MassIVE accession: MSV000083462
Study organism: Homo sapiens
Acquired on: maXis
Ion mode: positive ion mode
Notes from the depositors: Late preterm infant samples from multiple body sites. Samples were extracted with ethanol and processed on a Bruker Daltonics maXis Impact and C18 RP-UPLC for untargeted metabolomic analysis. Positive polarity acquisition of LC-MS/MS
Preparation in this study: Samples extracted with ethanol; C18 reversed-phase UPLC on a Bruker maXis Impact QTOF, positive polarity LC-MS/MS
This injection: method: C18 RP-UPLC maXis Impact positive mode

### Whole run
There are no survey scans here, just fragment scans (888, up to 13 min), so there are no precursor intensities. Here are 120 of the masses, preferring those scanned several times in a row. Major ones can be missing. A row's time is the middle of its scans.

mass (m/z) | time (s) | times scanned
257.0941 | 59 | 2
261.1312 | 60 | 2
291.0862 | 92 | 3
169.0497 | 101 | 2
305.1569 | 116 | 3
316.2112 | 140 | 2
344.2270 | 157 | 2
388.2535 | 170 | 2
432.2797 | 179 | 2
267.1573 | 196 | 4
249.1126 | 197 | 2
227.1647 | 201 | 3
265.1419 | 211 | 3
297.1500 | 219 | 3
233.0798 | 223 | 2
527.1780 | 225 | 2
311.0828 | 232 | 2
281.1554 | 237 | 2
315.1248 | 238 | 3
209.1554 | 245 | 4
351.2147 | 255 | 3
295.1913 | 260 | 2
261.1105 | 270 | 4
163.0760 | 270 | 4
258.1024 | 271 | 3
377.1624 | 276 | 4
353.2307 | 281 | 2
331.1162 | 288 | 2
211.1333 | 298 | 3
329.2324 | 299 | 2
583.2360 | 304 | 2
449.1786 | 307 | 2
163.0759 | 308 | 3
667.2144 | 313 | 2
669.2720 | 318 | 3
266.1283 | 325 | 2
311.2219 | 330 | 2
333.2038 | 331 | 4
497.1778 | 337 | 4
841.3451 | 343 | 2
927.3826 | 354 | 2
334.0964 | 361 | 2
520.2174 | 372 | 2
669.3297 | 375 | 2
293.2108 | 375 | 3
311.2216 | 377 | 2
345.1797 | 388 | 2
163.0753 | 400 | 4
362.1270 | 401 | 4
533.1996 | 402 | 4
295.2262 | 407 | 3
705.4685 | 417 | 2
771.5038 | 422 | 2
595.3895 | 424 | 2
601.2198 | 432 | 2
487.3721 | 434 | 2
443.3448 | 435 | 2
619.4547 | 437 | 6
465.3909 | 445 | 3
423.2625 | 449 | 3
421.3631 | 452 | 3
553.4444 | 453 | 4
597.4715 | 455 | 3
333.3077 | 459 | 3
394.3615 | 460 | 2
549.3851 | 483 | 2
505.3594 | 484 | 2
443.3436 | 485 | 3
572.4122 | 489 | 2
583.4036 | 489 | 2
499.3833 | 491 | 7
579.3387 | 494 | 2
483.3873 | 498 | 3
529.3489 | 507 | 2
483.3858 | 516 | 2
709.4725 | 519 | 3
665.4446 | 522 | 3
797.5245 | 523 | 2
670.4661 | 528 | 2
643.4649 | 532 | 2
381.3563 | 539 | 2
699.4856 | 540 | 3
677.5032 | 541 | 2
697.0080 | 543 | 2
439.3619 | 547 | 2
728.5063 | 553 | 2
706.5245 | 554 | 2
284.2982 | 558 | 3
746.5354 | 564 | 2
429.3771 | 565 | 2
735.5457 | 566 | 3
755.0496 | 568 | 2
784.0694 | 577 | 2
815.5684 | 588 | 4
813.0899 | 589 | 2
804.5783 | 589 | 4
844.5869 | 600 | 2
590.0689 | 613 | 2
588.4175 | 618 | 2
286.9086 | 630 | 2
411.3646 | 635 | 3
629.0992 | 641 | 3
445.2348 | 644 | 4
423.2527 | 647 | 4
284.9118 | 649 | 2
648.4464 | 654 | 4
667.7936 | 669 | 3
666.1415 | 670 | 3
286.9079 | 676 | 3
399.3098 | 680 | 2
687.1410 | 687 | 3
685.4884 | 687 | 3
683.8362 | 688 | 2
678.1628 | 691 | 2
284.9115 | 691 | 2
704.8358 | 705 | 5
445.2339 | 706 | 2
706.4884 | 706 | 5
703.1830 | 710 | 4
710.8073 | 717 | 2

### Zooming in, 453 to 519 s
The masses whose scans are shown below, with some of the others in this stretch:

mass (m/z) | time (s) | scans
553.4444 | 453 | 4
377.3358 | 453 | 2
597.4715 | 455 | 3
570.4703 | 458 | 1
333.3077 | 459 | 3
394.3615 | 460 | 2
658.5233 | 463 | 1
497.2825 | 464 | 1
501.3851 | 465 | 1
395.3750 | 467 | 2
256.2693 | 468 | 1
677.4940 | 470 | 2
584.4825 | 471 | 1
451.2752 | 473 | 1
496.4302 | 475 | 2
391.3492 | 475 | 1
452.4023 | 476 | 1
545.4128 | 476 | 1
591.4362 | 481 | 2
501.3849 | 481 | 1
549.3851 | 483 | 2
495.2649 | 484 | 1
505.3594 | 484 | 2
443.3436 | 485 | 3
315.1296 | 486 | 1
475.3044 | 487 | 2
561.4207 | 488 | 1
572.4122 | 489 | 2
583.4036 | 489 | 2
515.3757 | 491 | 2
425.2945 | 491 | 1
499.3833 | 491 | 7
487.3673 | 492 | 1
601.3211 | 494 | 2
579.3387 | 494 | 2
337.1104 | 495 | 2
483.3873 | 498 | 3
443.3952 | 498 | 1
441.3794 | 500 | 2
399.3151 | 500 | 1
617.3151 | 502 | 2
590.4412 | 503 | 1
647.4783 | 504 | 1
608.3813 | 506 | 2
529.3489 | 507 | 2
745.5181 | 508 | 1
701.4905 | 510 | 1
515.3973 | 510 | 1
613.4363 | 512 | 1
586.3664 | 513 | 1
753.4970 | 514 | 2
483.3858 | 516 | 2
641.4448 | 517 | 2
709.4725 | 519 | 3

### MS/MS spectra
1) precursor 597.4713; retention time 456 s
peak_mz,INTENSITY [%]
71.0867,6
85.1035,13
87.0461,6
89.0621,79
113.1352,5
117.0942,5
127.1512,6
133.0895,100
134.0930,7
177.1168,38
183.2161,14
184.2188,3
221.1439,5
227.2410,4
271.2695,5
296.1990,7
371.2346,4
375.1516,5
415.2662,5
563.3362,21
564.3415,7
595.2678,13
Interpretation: Fragments with one fitting formula: 87.0461 C4H7O2+, 71.0867 C5H11+.

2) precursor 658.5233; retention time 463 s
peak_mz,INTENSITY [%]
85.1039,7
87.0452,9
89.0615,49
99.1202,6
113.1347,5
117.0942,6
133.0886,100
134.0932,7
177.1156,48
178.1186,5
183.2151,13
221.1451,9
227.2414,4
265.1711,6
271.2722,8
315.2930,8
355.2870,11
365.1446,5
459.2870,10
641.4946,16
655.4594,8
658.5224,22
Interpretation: Precursor loses NH3 to 641.4946. Ion formula probably C37H72NO8+. This spectrum alone may not be enough to confirm it. (p = 0.52)

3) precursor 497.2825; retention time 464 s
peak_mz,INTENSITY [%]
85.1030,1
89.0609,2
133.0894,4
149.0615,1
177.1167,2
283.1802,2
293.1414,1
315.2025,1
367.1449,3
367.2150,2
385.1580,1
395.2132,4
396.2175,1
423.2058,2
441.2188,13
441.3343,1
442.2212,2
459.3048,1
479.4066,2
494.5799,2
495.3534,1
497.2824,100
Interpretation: Precursor loses C4H8 to 441.2188. Fragments with one fitting formula: 89.0609 C4H9O2+, 85.1030 C6H13+. Often a marker: 89.0609 (polyethylene glycol unit); isomers are possible.

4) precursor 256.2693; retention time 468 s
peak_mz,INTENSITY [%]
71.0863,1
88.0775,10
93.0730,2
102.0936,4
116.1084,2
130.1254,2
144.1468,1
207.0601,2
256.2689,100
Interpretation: No annotation.

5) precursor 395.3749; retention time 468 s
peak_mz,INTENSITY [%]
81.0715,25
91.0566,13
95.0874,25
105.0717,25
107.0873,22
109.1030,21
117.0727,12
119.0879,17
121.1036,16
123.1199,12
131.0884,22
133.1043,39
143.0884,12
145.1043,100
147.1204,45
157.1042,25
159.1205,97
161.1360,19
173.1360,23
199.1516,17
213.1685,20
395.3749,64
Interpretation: Fragments with one fitting formula: 109.1030 C8H13+, 107.0873 C8H11+, 95.0874 C7H11+, 81.0715 C6H9+.

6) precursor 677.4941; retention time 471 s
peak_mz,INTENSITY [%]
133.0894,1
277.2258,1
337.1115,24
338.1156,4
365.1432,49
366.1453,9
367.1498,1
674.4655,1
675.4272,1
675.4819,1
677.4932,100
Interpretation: Ion formula probably C38H70NaO8+. This ion alone may not settle the call.

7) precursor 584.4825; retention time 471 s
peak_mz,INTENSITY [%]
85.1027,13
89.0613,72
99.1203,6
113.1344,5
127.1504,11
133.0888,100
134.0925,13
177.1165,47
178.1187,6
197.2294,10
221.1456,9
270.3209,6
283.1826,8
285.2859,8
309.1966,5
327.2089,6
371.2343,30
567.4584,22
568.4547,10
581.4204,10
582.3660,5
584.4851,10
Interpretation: Precursor loses NH3 to 567.4584. Fragments with one fitting formula: 113.1344 C8H17+, 89.0613 C4H9O2+, 85.1027 C6H13+. Often a marker: 89.0613 (polyethylene glycol unit); isomers are possible.

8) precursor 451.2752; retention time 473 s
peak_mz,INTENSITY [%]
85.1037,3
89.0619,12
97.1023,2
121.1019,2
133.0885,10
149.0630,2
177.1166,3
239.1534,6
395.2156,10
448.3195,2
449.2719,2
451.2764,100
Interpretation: Precursor loses C4H8 to 395.2156. Fragments with one fitting formula: 97.1023 C7H13+.

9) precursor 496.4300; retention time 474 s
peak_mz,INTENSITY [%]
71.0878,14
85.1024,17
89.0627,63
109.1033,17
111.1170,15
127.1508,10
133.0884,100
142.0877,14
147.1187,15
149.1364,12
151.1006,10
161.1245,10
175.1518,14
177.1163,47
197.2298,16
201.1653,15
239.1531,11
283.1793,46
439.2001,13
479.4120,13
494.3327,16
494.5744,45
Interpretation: Fragments with one fitting formula: 111.1170 C8H15+, 85.1024 C6H13+.

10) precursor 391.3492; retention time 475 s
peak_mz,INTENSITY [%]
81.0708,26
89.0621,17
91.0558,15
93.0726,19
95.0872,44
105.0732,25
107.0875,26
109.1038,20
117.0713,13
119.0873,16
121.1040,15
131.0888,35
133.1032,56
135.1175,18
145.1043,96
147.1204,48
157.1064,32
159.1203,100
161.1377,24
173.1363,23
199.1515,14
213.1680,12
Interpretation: Fragments with one fitting formula: 107.0875 C8H11+, 95.0872 C7H11+, 81.0708 C6H9+.

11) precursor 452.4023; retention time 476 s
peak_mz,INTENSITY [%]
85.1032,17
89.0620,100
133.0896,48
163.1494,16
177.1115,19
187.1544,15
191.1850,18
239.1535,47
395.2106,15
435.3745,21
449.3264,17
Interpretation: Precursor loses NH3 to 435.3745. Fragments with one fitting formula: 163.1494 C12H19+, 85.1032 C6H13+.

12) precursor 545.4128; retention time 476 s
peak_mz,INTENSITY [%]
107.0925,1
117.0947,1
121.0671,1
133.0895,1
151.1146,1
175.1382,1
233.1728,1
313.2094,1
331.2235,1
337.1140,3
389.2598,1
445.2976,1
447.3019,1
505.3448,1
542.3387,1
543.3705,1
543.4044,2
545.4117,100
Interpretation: Ion formula probably C32H58NaO5+. This ion alone may not settle the call.

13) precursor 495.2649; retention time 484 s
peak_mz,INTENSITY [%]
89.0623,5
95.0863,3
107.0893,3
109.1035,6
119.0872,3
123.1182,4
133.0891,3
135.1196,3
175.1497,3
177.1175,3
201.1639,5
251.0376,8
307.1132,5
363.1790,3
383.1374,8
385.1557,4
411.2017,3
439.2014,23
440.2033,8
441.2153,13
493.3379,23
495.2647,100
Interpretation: Precursor loses C4H8 to 439.2014. Ion formula C30H40O4P+; adduct and structure open. A better scan would help confirm this.

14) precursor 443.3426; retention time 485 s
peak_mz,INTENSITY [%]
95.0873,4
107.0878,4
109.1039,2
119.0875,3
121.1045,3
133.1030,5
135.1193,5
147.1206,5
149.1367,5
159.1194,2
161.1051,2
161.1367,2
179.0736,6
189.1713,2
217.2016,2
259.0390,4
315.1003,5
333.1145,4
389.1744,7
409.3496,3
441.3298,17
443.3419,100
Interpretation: Fragments with one fitting formula: 95.0873 C7H11+.

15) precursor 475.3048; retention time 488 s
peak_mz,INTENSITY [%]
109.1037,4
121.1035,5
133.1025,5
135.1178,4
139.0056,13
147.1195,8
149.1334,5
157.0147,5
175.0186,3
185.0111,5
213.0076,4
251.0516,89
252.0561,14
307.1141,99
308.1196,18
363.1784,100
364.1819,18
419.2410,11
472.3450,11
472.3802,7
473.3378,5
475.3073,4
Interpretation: Precursor loses C4H8 to 419.2410. Fragments with one fitting formula: 149.1334 C11H17+.

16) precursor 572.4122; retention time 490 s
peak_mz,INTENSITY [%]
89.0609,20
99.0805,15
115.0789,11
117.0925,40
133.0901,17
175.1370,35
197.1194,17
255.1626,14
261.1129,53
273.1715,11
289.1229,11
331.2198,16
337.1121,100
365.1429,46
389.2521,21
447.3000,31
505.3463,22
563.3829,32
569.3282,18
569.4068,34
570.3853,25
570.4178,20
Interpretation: Ion formula probably C31H58NO8+. This spectrum alone may not be enough to confirm it.

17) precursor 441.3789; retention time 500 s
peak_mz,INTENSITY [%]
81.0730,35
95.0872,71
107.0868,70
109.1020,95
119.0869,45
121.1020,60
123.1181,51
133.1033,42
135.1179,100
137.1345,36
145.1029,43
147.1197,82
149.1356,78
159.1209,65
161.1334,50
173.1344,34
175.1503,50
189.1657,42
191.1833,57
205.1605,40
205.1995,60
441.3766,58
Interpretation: Likely formula C30H48O2 ([M+H]+, ion C30H49O2+). (p = 0.80). Likely class: Prenol lipids.
Ranked candidates for C30H48O2 [M+H]+:
  allobetulone, CC1(C)CCC23CCC4(C)C(CCC5C6(C)CCC(=O)C(C)(C)C6CCC54C)C2C1OC3, p=8%
  Canophyllal, CC1C(=O)CCC2C1(C)CCC1C2(C)CCC2(C)C3CC(C)(C)CCC3(C=O)CCC12C, p=6%
  none of these, p=86%

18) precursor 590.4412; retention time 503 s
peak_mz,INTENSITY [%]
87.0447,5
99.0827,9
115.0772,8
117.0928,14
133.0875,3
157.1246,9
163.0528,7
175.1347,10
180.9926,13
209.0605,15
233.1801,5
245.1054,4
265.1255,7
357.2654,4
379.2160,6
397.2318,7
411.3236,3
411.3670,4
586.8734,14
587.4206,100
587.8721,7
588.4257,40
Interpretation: Fragments with one fitting formula: 115.0772 C6H11O2+, 87.0447 C4H7O2+. Tentative formulas, best first: C35H60NO6+ 0.35.

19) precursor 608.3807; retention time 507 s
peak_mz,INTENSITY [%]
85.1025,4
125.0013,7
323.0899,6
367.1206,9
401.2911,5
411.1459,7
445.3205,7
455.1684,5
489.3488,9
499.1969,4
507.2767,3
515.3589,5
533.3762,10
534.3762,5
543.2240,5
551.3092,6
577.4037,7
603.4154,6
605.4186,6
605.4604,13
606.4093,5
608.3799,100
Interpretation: Precursor loses C2H2O3 to 534.3762. Fragments with one fitting formula: 85.1025 C6H13+.

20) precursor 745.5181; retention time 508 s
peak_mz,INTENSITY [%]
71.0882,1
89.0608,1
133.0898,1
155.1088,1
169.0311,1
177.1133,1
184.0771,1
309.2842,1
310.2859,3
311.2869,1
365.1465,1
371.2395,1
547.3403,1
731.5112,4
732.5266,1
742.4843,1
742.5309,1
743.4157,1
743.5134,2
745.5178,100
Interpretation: Fragments with one fitting formula: 155.1088 C9H15O2+, 89.0608 C4H9O2+. Often a marker: 89.0608 (polyethylene glycol unit); isomers are possible.

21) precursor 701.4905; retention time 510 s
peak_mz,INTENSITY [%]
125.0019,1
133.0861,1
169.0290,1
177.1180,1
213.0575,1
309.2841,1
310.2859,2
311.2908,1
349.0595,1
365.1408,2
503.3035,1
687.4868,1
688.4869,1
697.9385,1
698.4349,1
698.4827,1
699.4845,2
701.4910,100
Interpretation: Ion formula probably C36H70NaO11+. A better scan would help confirm this.

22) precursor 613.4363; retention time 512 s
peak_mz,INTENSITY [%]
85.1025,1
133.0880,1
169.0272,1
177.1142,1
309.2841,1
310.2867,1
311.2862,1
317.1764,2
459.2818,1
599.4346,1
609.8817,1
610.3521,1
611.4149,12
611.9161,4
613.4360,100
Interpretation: Ion formula probably C32H62NaO9+. This ion alone may not settle the call.

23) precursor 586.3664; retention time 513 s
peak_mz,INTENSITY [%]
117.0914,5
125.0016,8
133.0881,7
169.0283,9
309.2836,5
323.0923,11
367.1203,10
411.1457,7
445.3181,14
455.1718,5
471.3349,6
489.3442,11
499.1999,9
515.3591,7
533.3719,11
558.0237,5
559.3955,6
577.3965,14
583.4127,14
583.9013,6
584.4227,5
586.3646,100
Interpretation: Unknown.

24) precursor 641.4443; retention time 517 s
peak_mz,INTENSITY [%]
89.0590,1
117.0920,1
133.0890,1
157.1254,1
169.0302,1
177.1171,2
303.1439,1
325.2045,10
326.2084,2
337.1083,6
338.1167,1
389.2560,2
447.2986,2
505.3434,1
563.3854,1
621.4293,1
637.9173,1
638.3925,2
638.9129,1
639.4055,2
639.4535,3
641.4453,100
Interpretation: Fragments with one fitting formula: 89.0590 C4H9O2+.

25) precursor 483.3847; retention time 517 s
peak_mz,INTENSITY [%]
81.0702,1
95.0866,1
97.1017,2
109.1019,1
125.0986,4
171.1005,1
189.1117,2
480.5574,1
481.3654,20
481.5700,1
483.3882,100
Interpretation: Fragments with one fitting formula: 109.1019 C8H13+, 97.1017 C7H13+, 95.0866 C7H11+. Tentative formulas, best first: C32H51O3+ 0.44.

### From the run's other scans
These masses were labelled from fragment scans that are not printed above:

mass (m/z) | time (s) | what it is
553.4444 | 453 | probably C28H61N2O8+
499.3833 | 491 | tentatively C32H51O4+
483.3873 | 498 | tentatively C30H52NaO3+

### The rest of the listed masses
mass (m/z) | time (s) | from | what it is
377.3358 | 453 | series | likely a PEG-type polymer or detergent, in a series with steps of C2H4O
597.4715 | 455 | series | likely a PEG-type polymer or detergent, in a series with steps of C2H4O
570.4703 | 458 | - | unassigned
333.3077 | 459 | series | likely a PEG-type polymer or detergent, in a series with steps of C2H4O
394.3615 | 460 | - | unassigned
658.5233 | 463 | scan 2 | tentatively C37H72NO8+
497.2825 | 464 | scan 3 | unassigned
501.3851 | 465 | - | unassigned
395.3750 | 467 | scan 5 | unassigned
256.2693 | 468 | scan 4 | unassigned
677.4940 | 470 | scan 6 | tentatively C38H70NaO8+
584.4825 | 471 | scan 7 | unassigned
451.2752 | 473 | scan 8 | unassigned
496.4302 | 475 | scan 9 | unassigned
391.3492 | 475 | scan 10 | unassigned
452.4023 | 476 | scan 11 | unassigned
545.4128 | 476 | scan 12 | tentatively C32H58NaO5+
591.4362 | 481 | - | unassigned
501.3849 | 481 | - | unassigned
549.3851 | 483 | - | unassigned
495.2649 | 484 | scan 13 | probably C30H40O4P+
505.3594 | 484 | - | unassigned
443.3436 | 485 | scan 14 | unassigned
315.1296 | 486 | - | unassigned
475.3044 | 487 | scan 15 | unassigned
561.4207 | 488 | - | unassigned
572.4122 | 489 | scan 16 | tentatively C31H58NO8+
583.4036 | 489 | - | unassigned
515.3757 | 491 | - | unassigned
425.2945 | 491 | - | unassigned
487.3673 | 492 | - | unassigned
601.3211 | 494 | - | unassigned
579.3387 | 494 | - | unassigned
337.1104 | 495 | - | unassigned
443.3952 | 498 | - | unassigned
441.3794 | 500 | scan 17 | probably C30H48O2 [M+H]+
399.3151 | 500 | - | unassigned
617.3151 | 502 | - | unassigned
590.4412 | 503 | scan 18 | unassigned
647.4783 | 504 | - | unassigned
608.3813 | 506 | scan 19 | unassigned
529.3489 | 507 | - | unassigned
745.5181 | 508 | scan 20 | unassigned
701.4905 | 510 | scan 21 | tentatively C36H70NaO11+
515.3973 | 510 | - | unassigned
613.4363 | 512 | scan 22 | tentatively C32H62NaO9+
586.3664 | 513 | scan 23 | unassigned
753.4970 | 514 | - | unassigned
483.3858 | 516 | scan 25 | unassigned
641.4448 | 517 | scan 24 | unassigned
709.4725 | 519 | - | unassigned